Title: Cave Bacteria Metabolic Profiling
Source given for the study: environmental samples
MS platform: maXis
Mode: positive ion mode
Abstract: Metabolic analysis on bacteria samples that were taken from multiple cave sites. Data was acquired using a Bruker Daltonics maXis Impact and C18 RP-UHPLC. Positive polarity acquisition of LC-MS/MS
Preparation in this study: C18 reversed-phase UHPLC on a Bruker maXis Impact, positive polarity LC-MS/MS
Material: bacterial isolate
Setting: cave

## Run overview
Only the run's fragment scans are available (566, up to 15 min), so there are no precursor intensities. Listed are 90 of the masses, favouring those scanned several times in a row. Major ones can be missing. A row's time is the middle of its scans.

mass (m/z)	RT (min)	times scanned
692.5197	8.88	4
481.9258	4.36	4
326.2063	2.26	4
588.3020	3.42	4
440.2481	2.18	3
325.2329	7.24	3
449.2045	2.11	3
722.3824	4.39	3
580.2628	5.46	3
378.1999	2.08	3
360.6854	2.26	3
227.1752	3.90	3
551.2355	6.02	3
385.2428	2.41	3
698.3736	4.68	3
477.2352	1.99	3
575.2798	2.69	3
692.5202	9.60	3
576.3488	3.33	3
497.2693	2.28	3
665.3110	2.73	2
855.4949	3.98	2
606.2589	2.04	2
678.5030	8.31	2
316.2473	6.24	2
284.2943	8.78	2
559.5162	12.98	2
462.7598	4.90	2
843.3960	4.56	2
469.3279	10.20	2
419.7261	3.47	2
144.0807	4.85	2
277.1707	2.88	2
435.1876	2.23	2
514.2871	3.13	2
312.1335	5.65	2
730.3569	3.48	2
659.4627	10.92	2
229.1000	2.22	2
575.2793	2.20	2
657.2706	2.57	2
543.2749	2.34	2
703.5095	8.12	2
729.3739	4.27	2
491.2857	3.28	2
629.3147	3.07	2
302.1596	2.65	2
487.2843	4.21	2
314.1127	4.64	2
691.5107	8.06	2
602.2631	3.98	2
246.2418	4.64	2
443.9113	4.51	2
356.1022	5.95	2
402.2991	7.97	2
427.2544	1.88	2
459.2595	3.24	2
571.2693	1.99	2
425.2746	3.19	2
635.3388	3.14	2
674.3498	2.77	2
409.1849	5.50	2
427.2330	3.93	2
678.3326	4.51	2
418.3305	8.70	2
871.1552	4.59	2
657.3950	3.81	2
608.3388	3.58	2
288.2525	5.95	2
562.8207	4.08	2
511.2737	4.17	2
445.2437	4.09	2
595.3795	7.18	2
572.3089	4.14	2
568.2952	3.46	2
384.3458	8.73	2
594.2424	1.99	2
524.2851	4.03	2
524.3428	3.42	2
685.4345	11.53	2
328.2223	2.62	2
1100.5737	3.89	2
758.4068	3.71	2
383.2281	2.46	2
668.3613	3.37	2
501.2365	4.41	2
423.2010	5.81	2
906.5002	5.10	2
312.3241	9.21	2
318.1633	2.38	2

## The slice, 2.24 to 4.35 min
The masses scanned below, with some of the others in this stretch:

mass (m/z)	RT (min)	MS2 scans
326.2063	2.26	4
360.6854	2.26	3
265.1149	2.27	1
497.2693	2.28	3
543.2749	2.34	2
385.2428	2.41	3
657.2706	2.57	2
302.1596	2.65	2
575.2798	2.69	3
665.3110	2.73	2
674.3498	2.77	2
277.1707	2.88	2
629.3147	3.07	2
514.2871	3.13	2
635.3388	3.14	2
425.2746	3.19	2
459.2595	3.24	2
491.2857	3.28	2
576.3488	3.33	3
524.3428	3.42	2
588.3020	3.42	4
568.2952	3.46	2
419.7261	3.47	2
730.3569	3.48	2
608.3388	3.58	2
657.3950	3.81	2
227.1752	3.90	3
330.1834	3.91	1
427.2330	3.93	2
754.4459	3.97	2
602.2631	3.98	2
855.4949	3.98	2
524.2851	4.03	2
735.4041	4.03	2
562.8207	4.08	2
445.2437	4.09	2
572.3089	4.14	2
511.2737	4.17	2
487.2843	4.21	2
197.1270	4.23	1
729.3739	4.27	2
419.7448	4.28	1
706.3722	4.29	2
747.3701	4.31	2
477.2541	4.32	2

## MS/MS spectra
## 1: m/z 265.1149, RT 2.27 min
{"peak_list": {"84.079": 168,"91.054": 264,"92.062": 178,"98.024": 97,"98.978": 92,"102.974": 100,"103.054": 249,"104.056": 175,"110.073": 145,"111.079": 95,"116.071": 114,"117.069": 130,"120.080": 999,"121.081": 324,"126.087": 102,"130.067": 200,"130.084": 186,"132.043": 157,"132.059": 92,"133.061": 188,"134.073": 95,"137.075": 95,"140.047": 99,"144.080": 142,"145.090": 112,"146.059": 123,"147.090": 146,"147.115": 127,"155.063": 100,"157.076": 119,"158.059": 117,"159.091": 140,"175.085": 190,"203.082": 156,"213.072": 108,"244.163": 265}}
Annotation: Best ion formula, uncertain: C11H18N2NaO4+. This ion alone may not settle the call. Estimated probability 0.76.
Peaks: 157.076: C10H9N2+ | 130.067: C9H8N+ | 126.087: C5H13NNaO+ | 116.071: C5H10NO2+ | 103.054: C8H7+ | 98.024: C4H4NO2+ | 91.054: C7H7+ | 84.079: C5H10N+

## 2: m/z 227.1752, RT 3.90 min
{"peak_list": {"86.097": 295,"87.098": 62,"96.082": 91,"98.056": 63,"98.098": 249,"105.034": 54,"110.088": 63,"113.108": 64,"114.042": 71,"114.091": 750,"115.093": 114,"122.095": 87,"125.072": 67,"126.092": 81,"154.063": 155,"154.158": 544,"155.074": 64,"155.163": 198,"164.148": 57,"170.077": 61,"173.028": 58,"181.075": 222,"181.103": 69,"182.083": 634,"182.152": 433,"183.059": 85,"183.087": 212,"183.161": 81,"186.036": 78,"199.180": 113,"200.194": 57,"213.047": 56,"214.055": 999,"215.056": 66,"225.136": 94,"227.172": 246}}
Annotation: The ion is C12H23N2O2+. A better scan would help confirm this.

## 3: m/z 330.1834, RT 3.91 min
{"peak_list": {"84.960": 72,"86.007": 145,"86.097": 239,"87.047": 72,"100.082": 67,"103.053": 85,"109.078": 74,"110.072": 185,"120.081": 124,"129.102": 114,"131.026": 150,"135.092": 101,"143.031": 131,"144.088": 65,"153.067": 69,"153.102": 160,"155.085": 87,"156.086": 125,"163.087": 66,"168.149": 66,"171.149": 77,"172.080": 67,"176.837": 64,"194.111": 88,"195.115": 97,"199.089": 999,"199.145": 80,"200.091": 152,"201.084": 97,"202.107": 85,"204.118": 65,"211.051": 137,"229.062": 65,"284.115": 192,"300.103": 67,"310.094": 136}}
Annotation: Fragments with one fitting formula: 109.078 C6H9N2+, 86.097 C5H12N+. Possible markers: 86.097 (leucine or isoleucine immonium).

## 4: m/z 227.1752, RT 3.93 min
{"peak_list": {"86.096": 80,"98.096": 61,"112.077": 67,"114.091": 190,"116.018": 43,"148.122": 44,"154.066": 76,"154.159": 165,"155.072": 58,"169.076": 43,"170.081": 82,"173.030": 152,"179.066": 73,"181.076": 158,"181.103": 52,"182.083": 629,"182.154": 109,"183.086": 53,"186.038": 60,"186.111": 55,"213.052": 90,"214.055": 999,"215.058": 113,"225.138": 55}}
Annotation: Best ion formula, uncertain: C12H23N2O2+. Some main peaks are unassigned, so the spectrum may be mixed.

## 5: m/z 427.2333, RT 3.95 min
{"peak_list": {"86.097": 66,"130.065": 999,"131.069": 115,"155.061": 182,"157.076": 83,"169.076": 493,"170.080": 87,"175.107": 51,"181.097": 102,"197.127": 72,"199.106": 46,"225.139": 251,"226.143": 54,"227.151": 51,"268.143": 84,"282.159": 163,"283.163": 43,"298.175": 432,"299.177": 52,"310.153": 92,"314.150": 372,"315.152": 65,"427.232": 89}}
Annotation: Ranked ion formulas (unconfirmed): C23H31N4O4+ 0.17. Fragments with one fitting formula: 86.097 C5H12N+.

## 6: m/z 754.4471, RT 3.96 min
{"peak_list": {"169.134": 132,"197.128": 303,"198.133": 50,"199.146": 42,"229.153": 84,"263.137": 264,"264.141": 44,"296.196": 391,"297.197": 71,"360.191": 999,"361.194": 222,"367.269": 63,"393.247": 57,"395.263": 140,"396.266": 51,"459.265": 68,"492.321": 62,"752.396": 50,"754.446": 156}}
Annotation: Ion C39H60N7O8+, likely [M+H]+ of C39H59N7O8; structure open. Estimated probability 0.87. Class: Polypeptides.
Peaks: 754.446: precursor | 229.153: C11H21N2O3+ | 199.146: C10H19N2O2+ | 197.128: C10H17N2O2+ | 169.134: C9H17N2O+
Possible structures for C39H59N7O8 [M+H]+ (probability): CC(C)C(N)C(=O)N1CCCC1C(=O)NC(C(=O)NC(C(=O)N1CCCC1C(=O)N1CCCC1C(=O)NC(Cc1ccccc1)C(=O)O)C(C)C)C(C)C (in silico) (12%) | other (88%)

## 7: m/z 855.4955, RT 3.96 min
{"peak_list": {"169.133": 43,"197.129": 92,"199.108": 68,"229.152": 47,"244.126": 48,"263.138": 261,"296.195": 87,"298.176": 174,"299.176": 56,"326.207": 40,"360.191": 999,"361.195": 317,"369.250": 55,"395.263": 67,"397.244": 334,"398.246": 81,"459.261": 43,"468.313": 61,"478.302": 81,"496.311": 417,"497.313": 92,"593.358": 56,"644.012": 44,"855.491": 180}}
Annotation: Tentatively CC(C)C(NC(=O)C(NC(=O)C1CCCN1C(=O)C(N)C(C)O)C(C)C)C(=O)NC(C(=O)N1CCCC1C(=O)N1CCCC1C(=O)NC(Cc1ccccc1)C(=O)O)C(C)C or a related isomer (C43H66N8O10, [M+H]+). Estimated probability 0.60.
Peaks: 855.491: precursor | 199.108: C9H15N2O3+ | 197.129: C10H17N2O2+ | 169.133: C9H17N2O+

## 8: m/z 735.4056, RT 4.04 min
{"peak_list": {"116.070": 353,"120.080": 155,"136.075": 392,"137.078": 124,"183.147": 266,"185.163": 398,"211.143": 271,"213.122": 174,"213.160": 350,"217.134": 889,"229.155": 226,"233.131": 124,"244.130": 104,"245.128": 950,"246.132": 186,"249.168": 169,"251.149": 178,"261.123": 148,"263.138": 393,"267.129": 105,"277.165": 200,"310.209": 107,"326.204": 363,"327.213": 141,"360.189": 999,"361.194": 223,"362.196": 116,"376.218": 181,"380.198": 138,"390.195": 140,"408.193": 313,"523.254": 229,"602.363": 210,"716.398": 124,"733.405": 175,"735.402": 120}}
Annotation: Tentatively CC(C)CC(N)C(=O)NC(C(=O)NC(Cc1ccc(O)cc1)C(=O)N1CCCC1C(=O)NC(Cc1ccccc1)C(=O)N1CCCC1C(=O)O)C(C)C or a related isomer (C39H54N6O8, [M+H]+). Estimated probability 0.52.
Peaks: 735.402: precursor | 376.218: C15H30N5O6+ | 326.204: C11H28N5O6+ | 267.129: C8H19N4O6+ | 261.123: C14H17N2O3+ | 245.128: C14H17N2O2+ | 244.130: C10H18N3O4+ | 229.155: C11H21N2O3+ | 217.134: C13H17N2O+ | 213.160: C11H21N2O2+ | 211.143: C11H19N2O2+ | 136.075: C8H10NO+ | 120.080: C8H10N+ | 116.070: C5H10NO2+
Possible structures for C39H54N6O8 [M+H]+ (probability): CC(C)CC(N)C(=O)NC(C(=O)NC(Cc1ccc(O)cc1)C(=O)N1CCCC1C(=O)NC(Cc1ccccc1)C(=O)N1CCCC1C(=O)O)C(C)C (38%) | CCC(C)C(NC(=O)C(N)C(C)C)C(=O)NC(Cc1ccc(O)cc1)C(=O)N1CCCC1C(=O)NC(Cc1ccccc1)C(=O)N1CCCC1C(=O)O (in silico) (3%) | other (59%)

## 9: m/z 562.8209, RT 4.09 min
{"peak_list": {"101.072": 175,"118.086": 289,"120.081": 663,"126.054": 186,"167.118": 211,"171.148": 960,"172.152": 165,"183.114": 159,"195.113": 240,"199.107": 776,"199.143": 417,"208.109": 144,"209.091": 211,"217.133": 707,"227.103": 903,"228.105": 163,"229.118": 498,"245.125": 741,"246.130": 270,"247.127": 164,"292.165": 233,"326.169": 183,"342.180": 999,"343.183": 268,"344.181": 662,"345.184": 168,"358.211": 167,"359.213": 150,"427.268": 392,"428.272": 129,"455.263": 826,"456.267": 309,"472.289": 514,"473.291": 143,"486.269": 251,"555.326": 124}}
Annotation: Fragments with one fitting formula: 118.086 C5H12NO2+, 101.072 C4H9N2O+.

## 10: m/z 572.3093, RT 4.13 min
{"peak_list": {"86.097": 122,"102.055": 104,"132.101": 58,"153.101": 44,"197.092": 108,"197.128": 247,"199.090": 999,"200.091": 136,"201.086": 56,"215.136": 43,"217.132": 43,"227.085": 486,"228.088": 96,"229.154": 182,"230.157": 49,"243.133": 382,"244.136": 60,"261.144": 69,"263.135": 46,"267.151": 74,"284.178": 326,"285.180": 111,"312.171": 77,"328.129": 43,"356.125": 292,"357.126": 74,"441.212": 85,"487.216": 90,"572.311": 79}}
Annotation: Fragments with one fitting formula: 102.055 C4H8NO2+, 86.097 C5H12N+.

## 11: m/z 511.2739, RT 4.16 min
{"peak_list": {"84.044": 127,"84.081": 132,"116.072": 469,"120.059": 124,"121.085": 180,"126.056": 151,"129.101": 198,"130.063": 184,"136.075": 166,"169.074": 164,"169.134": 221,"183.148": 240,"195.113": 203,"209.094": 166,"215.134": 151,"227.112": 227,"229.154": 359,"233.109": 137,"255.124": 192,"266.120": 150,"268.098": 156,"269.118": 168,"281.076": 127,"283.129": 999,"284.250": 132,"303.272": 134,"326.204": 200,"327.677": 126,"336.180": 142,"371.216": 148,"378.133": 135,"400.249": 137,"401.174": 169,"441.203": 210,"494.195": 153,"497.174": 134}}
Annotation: Best ion formula, uncertain: C24H39N4O8+. A better scan would help confirm this. Estimated probability 0.60.
Peaks: 441.203: C19H29N4O8+ (loss of C5H10) | 401.174: C21H25N2O6+ | 303.272: C21H35O+ | 283.129: C13H19N2O5+ | 269.118: C17H17O3+ | 268.098: C16H14NO3+ | 233.109: C16H13N2+ | 229.154: C11H21N2O3+ | 209.094: C10H13N2O3+ | 195.113: C10H15N2O2+ | 183.148: C10H19N2O+ | 169.134: C9H17N2O+ | 136.075: C8H10NO+ | 129.101: C6H13N2O+ | 126.056: C6H8NO2+ | 116.072: C5H10NO2+ | 84.081: C5H10N+ | 84.044: C4H6NO+

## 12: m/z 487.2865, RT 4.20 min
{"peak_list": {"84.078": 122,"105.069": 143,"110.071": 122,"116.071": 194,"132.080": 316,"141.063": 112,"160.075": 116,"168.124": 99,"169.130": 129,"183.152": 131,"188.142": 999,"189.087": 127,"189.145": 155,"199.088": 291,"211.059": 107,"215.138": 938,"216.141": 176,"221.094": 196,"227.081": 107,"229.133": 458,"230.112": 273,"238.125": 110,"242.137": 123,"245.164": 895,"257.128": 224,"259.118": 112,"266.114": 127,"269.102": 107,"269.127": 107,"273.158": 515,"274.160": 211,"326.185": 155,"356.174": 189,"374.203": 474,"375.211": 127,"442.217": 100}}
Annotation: Best ion formula, uncertain: C26H39N4O5+. A better scan would help confirm this. Estimated probability 0.73.
Peaks: 375.211: C24H27N2O2+ | 356.174: C23H22N3O+ | 326.185: C19H24N3O2+ | 269.102: C14H13N4O2+ | 266.114: C12H16N3O4+ | 259.118: C13H15N4O2+ | 257.128: C15H17N2O2+ | 245.164: C15H21N2O+ | 242.137: C12H20NO4+ | 238.125: C16H16NO+ | 230.112: C9H16N3O4+ | 229.133: C14H17N2O+ | 227.081: C13H11N2O2+ | 215.138: C10H19N2O3+ | 199.088: C12H11N2O+ | 189.087: C7H13N2O4+ | 188.142: C13H18N+ | 160.075: C10H10NO+ | 132.080: C9H10N+ | 116.071: C5H10NO2+ | 110.071: C5H8N3+ | 105.069: C8H9+

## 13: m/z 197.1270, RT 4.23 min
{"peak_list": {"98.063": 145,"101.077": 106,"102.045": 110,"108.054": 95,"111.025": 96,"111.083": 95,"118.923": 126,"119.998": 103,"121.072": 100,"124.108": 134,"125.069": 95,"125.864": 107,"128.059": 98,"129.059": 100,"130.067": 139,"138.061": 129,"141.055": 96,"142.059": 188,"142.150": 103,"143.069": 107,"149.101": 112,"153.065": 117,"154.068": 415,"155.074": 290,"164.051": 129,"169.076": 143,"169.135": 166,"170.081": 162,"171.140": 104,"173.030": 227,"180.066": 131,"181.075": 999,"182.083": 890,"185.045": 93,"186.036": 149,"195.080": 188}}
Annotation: Best ion formula, uncertain: C10H17N2O2+. Possibly formed in the source. Some main peaks are unassigned, so the spectrum may be mixed.

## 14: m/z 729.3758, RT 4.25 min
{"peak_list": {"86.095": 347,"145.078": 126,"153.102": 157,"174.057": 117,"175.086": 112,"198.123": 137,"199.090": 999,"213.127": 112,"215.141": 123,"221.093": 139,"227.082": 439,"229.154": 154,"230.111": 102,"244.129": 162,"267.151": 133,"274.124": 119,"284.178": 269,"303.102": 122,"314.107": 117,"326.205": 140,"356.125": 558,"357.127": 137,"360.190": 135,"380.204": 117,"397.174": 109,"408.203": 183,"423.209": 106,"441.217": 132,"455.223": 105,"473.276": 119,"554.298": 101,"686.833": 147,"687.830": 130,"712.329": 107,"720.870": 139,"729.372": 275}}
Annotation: Fragments with one fitting formula: 86.095 C5H12N+. Possible markers: 86.095 (leucine or isoleucine immonium).

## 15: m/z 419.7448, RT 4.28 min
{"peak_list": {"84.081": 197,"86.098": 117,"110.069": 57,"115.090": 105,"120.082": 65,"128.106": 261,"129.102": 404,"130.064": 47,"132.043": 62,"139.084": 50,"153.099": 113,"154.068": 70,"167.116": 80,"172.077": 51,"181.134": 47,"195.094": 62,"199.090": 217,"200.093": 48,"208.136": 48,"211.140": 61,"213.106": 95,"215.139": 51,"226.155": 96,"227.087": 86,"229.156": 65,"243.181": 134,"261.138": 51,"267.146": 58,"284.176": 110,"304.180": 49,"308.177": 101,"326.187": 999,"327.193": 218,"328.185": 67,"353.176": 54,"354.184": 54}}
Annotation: Fragments with one fitting formula: 86.098 C5H12N+, 84.081 C5H10N+. Possible markers: 84.081 (lysine or pipecolate immonium).

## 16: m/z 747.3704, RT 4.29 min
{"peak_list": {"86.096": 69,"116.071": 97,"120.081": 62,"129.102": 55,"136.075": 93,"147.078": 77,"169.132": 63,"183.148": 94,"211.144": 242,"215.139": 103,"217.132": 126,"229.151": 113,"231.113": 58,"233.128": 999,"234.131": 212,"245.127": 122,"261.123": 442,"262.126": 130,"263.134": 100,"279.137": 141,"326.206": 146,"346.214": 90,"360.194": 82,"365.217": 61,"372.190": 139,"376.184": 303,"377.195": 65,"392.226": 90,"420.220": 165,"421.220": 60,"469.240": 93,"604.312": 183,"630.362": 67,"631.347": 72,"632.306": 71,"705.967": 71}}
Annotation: Ion C39H51N6O9+, likely [M+H]+ of C39H50N6O9; structure open. Estimated probability 0.89.
Peaks: 632.306: C34H42N5O7+ | 263.134: C9H19N4O5+ | 261.123: C14H17N2O3+ | 233.128: C13H17N2O2+ | 231.113: C13H15N2O2+ | 215.139: C10H19N2O3+ | 211.144: C11H19N2O2+ | 183.148: C10H19N2O+ | 147.078: C5H11N2O3+ | 136.075: C8H10NO+ | 129.102: C6H13N2O+ | 120.081: C8H10N+ | 116.071: C5H10NO2+ | 86.096: C5H12N+

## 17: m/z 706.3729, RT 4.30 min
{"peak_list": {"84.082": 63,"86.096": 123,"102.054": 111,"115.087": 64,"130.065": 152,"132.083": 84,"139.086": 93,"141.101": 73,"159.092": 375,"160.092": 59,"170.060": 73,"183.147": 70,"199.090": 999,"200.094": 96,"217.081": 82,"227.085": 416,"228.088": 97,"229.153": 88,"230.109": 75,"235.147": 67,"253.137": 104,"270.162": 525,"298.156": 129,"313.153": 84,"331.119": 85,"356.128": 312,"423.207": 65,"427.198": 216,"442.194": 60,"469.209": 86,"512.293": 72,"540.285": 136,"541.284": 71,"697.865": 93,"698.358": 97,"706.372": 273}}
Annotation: Fragments with one fitting formula: 115.087 C5H11N2O+, 102.054 C4H8NO2+, 86.096 C5H12N+, 84.082 C5H10N+.

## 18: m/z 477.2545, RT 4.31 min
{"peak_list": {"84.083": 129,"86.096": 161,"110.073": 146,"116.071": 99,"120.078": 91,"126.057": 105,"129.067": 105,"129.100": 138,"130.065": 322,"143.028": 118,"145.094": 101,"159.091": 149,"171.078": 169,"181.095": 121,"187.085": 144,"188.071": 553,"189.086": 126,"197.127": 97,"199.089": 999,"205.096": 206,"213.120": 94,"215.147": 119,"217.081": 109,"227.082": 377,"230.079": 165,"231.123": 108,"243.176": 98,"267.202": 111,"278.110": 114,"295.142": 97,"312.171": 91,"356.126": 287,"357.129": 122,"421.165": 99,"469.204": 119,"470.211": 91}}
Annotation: Fragments with one fitting formula: 126.057 C6H8NO2+, 116.071 C5H10NO2+, 86.096 C5H12N+. Possible markers: 86.096 (leucine or isoleucine immonium).

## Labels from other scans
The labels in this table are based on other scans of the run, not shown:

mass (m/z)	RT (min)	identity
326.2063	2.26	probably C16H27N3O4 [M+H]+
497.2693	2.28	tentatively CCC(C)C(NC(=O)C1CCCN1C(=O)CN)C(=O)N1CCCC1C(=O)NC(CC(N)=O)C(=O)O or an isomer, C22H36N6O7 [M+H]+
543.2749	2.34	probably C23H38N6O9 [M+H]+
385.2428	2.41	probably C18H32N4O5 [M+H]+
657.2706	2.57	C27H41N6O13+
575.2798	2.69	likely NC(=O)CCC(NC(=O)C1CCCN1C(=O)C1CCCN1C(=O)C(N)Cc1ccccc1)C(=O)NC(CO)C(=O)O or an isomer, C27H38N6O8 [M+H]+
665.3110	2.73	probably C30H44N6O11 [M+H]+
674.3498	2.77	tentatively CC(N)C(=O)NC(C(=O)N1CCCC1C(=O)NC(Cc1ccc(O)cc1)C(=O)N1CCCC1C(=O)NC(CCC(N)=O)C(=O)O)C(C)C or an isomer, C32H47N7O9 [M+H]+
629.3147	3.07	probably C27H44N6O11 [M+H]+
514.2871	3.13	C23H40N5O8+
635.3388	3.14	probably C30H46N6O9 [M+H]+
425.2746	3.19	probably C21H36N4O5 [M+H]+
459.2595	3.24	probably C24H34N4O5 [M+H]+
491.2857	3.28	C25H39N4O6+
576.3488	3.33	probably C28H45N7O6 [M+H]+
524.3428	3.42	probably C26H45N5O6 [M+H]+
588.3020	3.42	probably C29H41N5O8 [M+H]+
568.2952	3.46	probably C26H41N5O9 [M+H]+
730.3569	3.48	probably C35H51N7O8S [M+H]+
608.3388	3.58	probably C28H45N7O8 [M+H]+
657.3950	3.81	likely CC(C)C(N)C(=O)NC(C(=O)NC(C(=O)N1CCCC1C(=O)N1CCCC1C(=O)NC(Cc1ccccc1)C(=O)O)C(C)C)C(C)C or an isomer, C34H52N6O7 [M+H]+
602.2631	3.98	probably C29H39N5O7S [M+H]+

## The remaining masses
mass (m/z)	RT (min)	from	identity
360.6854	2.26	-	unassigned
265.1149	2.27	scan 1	tentatively C11H18N2NaO4+
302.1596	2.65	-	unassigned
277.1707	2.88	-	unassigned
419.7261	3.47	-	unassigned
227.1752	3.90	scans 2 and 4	probably C12H23N2O2+
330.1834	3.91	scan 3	unassigned
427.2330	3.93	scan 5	unassigned
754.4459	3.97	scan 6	probably C39H59N7O8 [M+H]+
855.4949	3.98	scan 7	tentatively CC(C)C(NC(=O)C(NC(=O)C1CCCN1C(=O)C(N)C(C)O)C(C)C)C(=O)NC(C(=O)N1CCCC1C(=O)N1CCCC1C(=O)NC(Cc1ccccc1)C(=O)O)C(C)C or an isomer, C43H66N8O10 [M+H]+
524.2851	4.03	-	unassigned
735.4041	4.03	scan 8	tentatively CC(C)CC(N)C(=O)NC(C(=O)NC(Cc1ccc(O)cc1)C(=O)N1CCCC1C(=O)NC(Cc1ccccc1)C(=O)N1CCCC1C(=O)O)C(C)C or an isomer, C39H54N6O8 [M+H]+
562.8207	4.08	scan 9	unassigned
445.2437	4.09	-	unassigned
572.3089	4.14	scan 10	unassigned
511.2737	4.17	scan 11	tentatively C24H39N4O8+
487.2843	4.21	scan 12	tentatively C26H39N4O5+
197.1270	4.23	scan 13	tentatively C10H17N2O2+ (the spectrum may be mixed)
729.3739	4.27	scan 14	unassigned
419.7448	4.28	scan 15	unassigned
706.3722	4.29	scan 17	unassigned
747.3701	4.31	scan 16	probably C39H50N6O9 [M+H]+
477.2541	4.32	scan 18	unassigned